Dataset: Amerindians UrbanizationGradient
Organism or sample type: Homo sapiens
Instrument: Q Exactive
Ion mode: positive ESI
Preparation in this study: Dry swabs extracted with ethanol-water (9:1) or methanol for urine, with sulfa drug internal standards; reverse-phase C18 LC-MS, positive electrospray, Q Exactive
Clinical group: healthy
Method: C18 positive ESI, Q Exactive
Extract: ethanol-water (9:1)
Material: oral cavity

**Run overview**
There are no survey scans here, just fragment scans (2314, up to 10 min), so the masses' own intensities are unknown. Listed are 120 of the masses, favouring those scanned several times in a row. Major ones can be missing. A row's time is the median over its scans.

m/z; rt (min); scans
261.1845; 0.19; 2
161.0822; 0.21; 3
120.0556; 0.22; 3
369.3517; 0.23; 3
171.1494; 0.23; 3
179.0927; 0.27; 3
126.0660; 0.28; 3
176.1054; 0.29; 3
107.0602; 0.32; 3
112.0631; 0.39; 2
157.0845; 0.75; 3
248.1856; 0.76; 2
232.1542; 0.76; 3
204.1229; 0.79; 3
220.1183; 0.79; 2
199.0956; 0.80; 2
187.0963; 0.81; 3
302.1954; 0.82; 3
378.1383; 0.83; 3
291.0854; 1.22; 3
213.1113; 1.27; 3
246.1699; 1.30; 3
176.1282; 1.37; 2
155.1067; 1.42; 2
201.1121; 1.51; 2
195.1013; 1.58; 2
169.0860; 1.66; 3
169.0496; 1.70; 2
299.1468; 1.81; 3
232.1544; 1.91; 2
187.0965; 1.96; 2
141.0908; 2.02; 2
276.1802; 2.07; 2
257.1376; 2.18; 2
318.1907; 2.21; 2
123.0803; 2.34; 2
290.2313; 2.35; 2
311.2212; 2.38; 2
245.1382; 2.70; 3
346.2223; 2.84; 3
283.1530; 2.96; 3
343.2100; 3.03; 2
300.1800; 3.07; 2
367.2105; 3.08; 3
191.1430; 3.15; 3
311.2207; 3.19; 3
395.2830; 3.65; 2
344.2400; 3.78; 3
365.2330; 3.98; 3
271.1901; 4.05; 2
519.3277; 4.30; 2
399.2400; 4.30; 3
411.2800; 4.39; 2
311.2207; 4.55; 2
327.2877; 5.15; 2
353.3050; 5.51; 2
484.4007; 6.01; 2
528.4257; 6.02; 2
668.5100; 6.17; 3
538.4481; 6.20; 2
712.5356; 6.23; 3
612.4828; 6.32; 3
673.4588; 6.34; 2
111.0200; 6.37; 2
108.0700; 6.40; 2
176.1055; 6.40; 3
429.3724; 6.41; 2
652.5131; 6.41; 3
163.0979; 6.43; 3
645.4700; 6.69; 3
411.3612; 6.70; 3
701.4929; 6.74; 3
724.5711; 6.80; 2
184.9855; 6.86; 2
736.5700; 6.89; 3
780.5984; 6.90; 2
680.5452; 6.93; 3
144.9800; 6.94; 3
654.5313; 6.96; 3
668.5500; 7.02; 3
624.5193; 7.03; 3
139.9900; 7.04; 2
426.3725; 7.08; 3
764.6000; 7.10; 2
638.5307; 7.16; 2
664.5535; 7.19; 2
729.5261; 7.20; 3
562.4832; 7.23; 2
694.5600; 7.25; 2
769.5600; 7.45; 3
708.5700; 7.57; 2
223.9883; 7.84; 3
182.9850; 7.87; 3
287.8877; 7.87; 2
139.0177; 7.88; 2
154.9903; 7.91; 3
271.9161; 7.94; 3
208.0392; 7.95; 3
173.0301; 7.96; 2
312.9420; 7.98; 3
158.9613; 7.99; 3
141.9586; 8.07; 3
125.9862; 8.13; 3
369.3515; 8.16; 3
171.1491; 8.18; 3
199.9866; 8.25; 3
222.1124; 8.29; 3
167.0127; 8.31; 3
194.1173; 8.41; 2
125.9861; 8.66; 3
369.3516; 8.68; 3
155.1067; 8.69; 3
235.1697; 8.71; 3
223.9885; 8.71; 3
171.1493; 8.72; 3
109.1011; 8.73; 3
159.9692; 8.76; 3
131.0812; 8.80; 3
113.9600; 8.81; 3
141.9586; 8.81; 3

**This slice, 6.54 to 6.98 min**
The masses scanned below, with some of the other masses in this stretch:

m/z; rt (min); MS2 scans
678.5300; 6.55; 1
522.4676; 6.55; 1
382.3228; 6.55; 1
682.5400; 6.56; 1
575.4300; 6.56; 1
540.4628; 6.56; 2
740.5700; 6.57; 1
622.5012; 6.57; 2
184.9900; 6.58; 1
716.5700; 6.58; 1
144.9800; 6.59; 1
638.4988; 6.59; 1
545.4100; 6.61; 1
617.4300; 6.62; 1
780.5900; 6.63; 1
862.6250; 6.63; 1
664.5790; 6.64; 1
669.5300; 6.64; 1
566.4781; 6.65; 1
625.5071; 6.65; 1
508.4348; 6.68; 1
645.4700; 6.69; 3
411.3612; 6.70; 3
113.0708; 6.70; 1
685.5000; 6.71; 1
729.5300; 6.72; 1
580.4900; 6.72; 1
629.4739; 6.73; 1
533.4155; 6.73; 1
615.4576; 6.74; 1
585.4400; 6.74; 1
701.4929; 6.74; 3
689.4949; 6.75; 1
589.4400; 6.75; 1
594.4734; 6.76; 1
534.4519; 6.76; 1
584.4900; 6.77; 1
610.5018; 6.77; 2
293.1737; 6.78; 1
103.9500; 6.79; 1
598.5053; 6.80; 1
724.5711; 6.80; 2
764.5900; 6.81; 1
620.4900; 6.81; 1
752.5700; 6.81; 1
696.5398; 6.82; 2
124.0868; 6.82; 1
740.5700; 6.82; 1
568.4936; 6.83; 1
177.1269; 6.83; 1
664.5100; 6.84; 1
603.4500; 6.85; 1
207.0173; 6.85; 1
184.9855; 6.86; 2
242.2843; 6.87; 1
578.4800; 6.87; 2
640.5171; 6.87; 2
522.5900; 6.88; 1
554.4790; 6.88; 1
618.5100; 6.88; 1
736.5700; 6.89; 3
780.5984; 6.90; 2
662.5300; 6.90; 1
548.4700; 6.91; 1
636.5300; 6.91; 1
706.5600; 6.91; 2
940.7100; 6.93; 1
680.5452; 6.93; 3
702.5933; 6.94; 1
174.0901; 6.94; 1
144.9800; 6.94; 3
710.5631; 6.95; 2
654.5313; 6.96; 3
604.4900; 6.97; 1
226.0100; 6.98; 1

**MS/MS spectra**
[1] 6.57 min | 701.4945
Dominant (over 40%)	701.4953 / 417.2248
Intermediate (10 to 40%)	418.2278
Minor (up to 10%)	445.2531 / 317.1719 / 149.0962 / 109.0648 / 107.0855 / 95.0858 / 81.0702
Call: Fragments with one fitting formula: 107.0855 C8H11+, 95.0858 C7H11+, 81.0702 C6H9+.

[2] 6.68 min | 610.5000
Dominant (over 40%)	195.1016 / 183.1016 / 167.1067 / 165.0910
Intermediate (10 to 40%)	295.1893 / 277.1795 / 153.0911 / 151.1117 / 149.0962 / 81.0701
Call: Fragments with one fitting formula: 81.0701 C6H9+.

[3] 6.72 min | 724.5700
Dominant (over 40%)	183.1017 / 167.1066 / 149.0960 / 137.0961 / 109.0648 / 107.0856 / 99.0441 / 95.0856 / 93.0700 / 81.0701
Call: Tentatively the lipid HexCer 36:3;O2 (C42H77NO8, [M+H]+). This scan alone may not settle the call.
Annotated peaks: 81.0701 C6H9+ | 93.0700 C7H9+ | 95.0856 C7H11+ | 99.0441 C5H7O2+ | 107.0856 C8H11+ | 109.0648 C7H9O+ | 137.0961 C9H13O+ | 167.1066 C10H15O2+ | 183.1017 C10H15O3+

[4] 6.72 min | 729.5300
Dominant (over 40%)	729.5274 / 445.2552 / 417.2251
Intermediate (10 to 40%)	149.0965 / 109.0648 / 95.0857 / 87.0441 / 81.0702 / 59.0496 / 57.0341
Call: Best ion formula, uncertain: C42H74NaO8+. Another ion of the same compound would help confirm this.
Annotated peaks: 57.0341 C3H5O+ | 59.0496 C3H7O+ | 81.0702 C6H9+ | 87.0441 C4H7O2+ | 95.0857 C7H11+ | 109.0648 C7H9O+ | 417.2251 C22H34NaO6+ | 445.2552 C24H38NaO6+ | 729.5274 precursor

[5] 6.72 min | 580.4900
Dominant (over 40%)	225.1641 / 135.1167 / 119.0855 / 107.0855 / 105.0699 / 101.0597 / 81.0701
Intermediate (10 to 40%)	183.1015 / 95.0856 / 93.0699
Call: Best ion formula, uncertain: C33H67NNaO5+. Another ion of the same compound would help confirm this.
Annotated peaks: 81.0701 C6H9+ | 93.0699 C7H9+ | 95.0856 C7H11+ | 101.0597 C5H9O2+ | 105.0699 C8H9+ | 107.0855 C8H11+ | 119.0855 C9H11+ | 135.1167 C10H15+ | 183.1015 C10H15O3+ | 225.1641 C17H21+

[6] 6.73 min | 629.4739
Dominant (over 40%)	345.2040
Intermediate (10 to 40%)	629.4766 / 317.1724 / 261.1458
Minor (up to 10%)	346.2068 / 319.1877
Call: Best ion formula, uncertain: C37H66NaO6+.
Annotated peaks: 261.1458 C14H22NaO3+ | 317.1724 C17H26NaO4+ | 319.1877 C17H28NaO4+ | 345.2040 C19H30NaO4+ | 629.4766 precursor

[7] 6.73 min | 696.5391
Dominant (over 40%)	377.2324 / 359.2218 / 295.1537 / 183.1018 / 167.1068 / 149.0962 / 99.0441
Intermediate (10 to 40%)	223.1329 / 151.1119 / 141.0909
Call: Formula candidates: C40H74NO8+, score 0.78. Top candidate: [M+H]+ of C40H73NO8. Under C40H74NO8+: assigned product ions: 377.2324 C22H33O5+, 359.2218 C22H31O4+, 295.1537 C16H23O5+, 223.1329 C13H19O3+, 183.1018 C10H15O3+, 167.1068 C10H15O2+, 141.0909 C8H13O2+, 99.0441 C5H7O2+.

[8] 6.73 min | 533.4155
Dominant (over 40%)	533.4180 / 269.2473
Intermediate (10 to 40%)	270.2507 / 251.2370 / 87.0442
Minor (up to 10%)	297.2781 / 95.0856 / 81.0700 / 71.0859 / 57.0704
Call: Fragments with one fitting formula: 95.0856 C7H11+, 87.0442 C4H7O2+, 81.0700 C6H9+, 71.0859 C5H11+, 57.0704 C4H9+.

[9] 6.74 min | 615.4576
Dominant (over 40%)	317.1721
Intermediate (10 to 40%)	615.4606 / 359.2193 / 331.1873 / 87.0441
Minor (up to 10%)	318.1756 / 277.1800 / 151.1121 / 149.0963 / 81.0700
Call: Fragments with one fitting formula: 87.0441 C4H7O2+. Formula candidates: C33H63N2O8+, score 0.34.

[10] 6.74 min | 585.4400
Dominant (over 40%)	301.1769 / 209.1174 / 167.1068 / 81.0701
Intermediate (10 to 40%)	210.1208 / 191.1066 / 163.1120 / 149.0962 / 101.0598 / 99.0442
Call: Fragments with one fitting formula: 163.1120 C11H15O+, 101.0598 C5H9O2+, 99.0442 C5H7O2+, 81.0701 C6H9+.

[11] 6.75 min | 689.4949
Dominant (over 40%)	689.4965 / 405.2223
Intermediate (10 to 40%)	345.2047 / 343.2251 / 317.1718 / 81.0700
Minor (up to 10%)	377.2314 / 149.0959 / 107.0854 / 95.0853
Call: Fragments with one fitting formula: 107.0854 C8H11+, 95.0853 C7H11+, 81.0700 C6H9+.

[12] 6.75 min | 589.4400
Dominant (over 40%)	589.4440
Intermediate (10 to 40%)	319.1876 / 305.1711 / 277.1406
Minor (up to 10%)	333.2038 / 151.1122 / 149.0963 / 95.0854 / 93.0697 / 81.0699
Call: Fragments with one fitting formula: 95.0854 C7H11+, 93.0697 C7H9+, 81.0699 C6H9+. Formula candidates: C31H61N2O8+, score 0.09.

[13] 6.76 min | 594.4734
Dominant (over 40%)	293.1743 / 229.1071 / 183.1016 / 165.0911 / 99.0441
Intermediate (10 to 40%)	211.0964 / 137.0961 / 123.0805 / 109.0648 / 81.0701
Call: Formula candidates: C35H64NO6+, score 0.81. Top candidate: [M+NH4]+ of C35H60O6. Under C35H64NO6+: assigned ions: 293.1743 C17H25O4+, 229.1071 C11H17O5+, 211.0964 C11H15O4+, 183.1016 C10H15O3+, 165.0911 C10H13O2+, 137.0961 C9H13O+, 109.0648 C7H9O+, 99.0441 C5H7O2+, 81.0701 C6H9+.

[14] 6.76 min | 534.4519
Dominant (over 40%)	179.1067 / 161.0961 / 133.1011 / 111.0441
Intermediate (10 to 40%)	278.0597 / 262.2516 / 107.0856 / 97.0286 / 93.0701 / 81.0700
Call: Likely formula C33H56O4 ([M+NH4]+, ion C33H60NO4+).
Annotated peaks: 81.0700 C6H9+ | 93.0701 C7H9+ | 97.0286 C5H5O2+ | 107.0856 C8H11+ | 111.0441 C6H7O2+ | 161.0961 C11H13O+ | 179.1067 C11H15O2+ | 262.2516 C18H32N+

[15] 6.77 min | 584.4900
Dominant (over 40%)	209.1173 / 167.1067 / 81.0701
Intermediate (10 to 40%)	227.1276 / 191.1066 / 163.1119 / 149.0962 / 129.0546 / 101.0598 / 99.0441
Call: Formula candidates: C34H66NO6+, score 0.61. Top candidate: [M+NH4]+ of C34H62O6. Under C34H66NO6+: fragment formulas: 227.1276 C12H19O4+, 209.1173 C12H17O3+, 191.1066 C12H15O2+, 167.1067 C10H15O2+, 163.1119 C11H15O+, 129.0546 C6H9O3+, 101.0598 C5H9O2+, 99.0441 C5H7O2+, 81.0701 C6H9+.

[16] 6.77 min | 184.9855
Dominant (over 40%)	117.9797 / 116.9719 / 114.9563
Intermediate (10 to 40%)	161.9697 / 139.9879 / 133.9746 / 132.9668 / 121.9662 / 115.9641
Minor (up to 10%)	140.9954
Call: Reads as inorganic or metal-containing ion.

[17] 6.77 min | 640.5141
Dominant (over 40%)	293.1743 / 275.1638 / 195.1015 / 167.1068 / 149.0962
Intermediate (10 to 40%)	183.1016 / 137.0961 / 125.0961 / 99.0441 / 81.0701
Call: Best ion formula, uncertain: C37H70NO7+. This scan alone may not settle the call.
Annotated peaks: 81.0701 C6H9+ | 99.0441 C5H7O2+ | 137.0961 C9H13O+ | 167.1068 C10H15O2+ | 183.1016 C10H15O3+ | 195.1015 C11H15O3+ | 275.1638 C17H23O3+ | 293.1743 C17H25O4+

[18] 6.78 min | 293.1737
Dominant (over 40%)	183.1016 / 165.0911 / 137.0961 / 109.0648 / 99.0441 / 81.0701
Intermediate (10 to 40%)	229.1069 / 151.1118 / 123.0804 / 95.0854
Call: Composition C17H25O4+; not identified further.
Annotated peaks: 81.0701 C6H9+ | 95.0854 C7H11+ | 99.0441 C5H7O2+ | 109.0648 C7H9O+ | 137.0961 C9H13O+ | 165.0911 C10H13O2+ | 183.1016 C10H15O3+

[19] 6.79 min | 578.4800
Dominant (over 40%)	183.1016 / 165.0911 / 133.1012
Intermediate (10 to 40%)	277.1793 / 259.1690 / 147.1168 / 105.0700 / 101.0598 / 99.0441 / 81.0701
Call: Fragments with one fitting formula: 147.1168 C11H15+, 105.0700 C8H9+, 101.0598 C5H9O2+, 81.0701 C6H9+. Formula candidates: C35H64NO5+, score 0.45.

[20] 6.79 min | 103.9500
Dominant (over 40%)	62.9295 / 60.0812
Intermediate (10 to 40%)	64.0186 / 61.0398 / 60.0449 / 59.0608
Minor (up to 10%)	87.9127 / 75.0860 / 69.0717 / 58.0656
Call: No confident match or formula.

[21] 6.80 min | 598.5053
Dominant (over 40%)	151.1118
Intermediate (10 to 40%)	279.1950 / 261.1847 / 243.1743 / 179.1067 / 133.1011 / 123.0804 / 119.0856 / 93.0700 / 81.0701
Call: Formula candidates: C35H68NO6+, score 0.69. Top candidate: [M+NH4]+ of C35H64O6. Under C35H68NO6+: fragment formulas: 279.1950 C17H27O3+, 261.1847 C17H25O2+, 243.1743 C17H23O+, 179.1067 C11H15O2+, 119.0856 C9H11+, 93.0700 C7H9+, 81.0701 C6H9+.

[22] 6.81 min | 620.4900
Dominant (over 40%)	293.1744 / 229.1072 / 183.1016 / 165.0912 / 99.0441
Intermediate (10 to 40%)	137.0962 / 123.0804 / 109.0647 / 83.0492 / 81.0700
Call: Fragments with one fitting formula: 137.0962 C9H13O+, 83.0492 C5H7O+, 81.0700 C6H9+. Formula candidates: C37H66NO6+, score 0.45; C34H70NO6S+, score 0.10.

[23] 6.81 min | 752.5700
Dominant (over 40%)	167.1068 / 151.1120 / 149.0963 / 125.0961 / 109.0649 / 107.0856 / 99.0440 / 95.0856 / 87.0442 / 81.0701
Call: Fragments with one fitting formula: 109.0649 C7H9O+, 107.0856 C8H11+, 95.0856 C7H11+, 87.0442 C4H7O2+, 81.0701 C6H9+. Formula candidates: C43H78NO9+, score 0.21.

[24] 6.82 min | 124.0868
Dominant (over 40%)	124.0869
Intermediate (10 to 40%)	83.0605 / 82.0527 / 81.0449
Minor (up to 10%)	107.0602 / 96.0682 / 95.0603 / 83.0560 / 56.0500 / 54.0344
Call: Composition C6H10N3+; not identified further.
Annotated peaks: 54.0344 C3H4N+ | 56.0500 C3H6N+ | 81.0449 C4H5N2+ | 83.0605 C4H7N2+ | 95.0603 C5H7N2+ | 107.0602 C6H7N2+ | 124.0869 precursor

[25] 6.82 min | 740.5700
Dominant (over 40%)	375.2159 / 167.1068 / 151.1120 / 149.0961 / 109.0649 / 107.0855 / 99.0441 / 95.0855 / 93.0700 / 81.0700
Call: Fragments with one fitting formula: 109.0649 C7H9O+, 107.0855 C8H11+, 99.0441 C5H7O2+, 95.0855 C7H11+, 93.0700 C7H9+, 81.0700 C6H9+. Formula candidates: C42H78NO9+, score 0.20.

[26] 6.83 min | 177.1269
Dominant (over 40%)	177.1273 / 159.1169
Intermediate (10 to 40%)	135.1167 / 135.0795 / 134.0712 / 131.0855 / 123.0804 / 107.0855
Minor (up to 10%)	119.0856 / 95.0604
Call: Likely formula C12H16O ([M+H]+, ion C12H17O+).
Annotated peaks: 107.0855 C8H11+ | 119.0856 C9H11+ | 131.0855 C10H11+ | 135.1167 C10H15+ | 159.1169 C12H15+ | 177.1273 precursor

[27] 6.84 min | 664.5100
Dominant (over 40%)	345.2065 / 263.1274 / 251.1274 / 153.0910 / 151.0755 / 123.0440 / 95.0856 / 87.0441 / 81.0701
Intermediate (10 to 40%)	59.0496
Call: Fragments with one fitting formula: 95.0856 C7H11+, 87.0441 C4H7O2+, 81.0701 C6H9+, 59.0496 C3H7O+.

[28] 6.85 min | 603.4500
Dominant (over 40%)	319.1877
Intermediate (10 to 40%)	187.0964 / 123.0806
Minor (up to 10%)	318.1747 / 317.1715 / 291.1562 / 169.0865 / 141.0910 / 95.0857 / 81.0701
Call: Fragments with one fitting formula: 95.0857 C7H11+, 81.0701 C6H9+.

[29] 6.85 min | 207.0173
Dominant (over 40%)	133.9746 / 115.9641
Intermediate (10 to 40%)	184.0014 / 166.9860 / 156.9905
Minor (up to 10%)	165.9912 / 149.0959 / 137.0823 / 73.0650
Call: Reads as inorganic or metal-containing ion.

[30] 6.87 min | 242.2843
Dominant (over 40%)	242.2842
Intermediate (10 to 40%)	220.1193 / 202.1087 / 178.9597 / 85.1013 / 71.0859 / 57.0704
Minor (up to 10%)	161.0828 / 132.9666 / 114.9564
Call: Composition C16H36N+; not identified further.

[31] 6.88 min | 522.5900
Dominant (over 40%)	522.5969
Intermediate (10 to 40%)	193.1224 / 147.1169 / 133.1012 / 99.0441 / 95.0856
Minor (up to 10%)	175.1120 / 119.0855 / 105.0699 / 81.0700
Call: Fragments with one fitting formula: 147.1169 C11H15+, 119.0855 C9H11+, 105.0699 C8H9+, 95.0856 C7H11+, 81.0700 C6H9+.

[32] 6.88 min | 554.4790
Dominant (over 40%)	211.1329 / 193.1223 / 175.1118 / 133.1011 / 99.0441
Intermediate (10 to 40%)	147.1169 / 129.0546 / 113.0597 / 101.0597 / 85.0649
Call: Formula candidates: C33H64NO5+, score 0.72. Top candidate: [M+NH4]+ of C33H60O5. Under C33H64NO5+: fragment formulas: 211.1329 C12H19O3+, 193.1223 C12H17O2+, 175.1118 C12H15O+, 147.1169 C11H15+, 129.0546 C6H9O3+, 113.0597 C6H9O2+, 101.0597 C5H9O2+, 99.0441 C5H7O2+, 85.0649 C5H9O+.

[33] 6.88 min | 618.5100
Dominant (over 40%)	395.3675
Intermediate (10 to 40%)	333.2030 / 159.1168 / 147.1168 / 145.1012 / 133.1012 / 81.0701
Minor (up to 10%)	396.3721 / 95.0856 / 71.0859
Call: Likely formula C38H64O5 ([M+NH4]+, ion C38H68NO5+).
Annotated peaks: 71.0859 C5H11+ | 81.0701 C6H9+ | 95.0856 C7H11+ | 145.1012 C11H13+ | 147.1168 C11H15+ | 159.1168 C12H15+ | 395.3675 C29H47+

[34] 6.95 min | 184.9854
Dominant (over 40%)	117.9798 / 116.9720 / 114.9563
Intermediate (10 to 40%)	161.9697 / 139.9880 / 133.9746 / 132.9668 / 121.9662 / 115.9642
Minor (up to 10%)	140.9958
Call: Reads as inorganic or metal-containing ion.

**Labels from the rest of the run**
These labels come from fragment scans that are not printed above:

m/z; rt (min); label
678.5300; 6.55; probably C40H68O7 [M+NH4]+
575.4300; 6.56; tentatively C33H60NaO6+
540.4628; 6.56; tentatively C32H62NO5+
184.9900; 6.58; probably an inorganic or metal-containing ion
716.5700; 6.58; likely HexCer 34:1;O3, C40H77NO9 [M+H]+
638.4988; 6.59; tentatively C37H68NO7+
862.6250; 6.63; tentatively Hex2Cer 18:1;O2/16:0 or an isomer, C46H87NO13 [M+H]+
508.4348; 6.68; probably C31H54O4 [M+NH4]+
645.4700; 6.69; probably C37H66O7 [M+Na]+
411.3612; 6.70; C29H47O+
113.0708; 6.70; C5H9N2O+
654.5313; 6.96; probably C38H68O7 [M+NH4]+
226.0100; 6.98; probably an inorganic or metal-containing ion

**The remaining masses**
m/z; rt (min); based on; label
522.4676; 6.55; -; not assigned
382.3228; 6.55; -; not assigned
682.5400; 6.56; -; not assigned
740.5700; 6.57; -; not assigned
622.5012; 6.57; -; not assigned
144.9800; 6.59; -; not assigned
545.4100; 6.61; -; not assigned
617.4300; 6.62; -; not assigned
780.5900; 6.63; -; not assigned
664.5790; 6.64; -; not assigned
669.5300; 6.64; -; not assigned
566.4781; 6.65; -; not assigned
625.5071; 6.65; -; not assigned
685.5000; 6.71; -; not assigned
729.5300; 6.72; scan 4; tentatively C42H74NaO8+
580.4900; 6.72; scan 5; tentatively C33H67NNaO5+
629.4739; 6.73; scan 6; tentatively C37H66NaO6+
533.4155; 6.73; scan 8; not assigned
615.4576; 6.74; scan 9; not assigned
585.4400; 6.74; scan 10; not assigned
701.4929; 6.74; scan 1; not assigned
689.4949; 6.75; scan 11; not assigned
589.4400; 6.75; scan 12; not assigned
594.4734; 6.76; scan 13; not assigned
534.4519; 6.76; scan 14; probably C33H56O4 [M+NH4]+
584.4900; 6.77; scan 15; not assigned
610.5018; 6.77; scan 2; not assigned
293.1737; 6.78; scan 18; C17H25O4+
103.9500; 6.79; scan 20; not assigned
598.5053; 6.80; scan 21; not assigned
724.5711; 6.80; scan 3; tentatively HexCer 36:3;O2, C42H77NO8 [M+H]+
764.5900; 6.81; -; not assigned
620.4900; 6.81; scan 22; not assigned
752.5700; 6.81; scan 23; not assigned
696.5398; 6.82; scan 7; not assigned
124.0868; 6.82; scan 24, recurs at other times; C6H10N3+ (perhaps background, or a peak's tail)
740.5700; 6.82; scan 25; not assigned
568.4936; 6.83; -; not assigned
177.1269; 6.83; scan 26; probably C12H16O [M+H]+
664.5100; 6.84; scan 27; not assigned
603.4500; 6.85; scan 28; not assigned
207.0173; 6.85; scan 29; probably an inorganic or metal-containing ion
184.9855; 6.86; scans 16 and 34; probably an inorganic or metal-containing ion
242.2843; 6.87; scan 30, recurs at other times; probably C16H36N+ (perhaps background, or a peak's tail)
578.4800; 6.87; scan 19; not assigned
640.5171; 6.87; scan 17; tentatively C37H70NO7+
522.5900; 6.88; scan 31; not assigned
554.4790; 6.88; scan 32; not assigned
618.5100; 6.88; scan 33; probably C38H64O5 [M+NH4]+
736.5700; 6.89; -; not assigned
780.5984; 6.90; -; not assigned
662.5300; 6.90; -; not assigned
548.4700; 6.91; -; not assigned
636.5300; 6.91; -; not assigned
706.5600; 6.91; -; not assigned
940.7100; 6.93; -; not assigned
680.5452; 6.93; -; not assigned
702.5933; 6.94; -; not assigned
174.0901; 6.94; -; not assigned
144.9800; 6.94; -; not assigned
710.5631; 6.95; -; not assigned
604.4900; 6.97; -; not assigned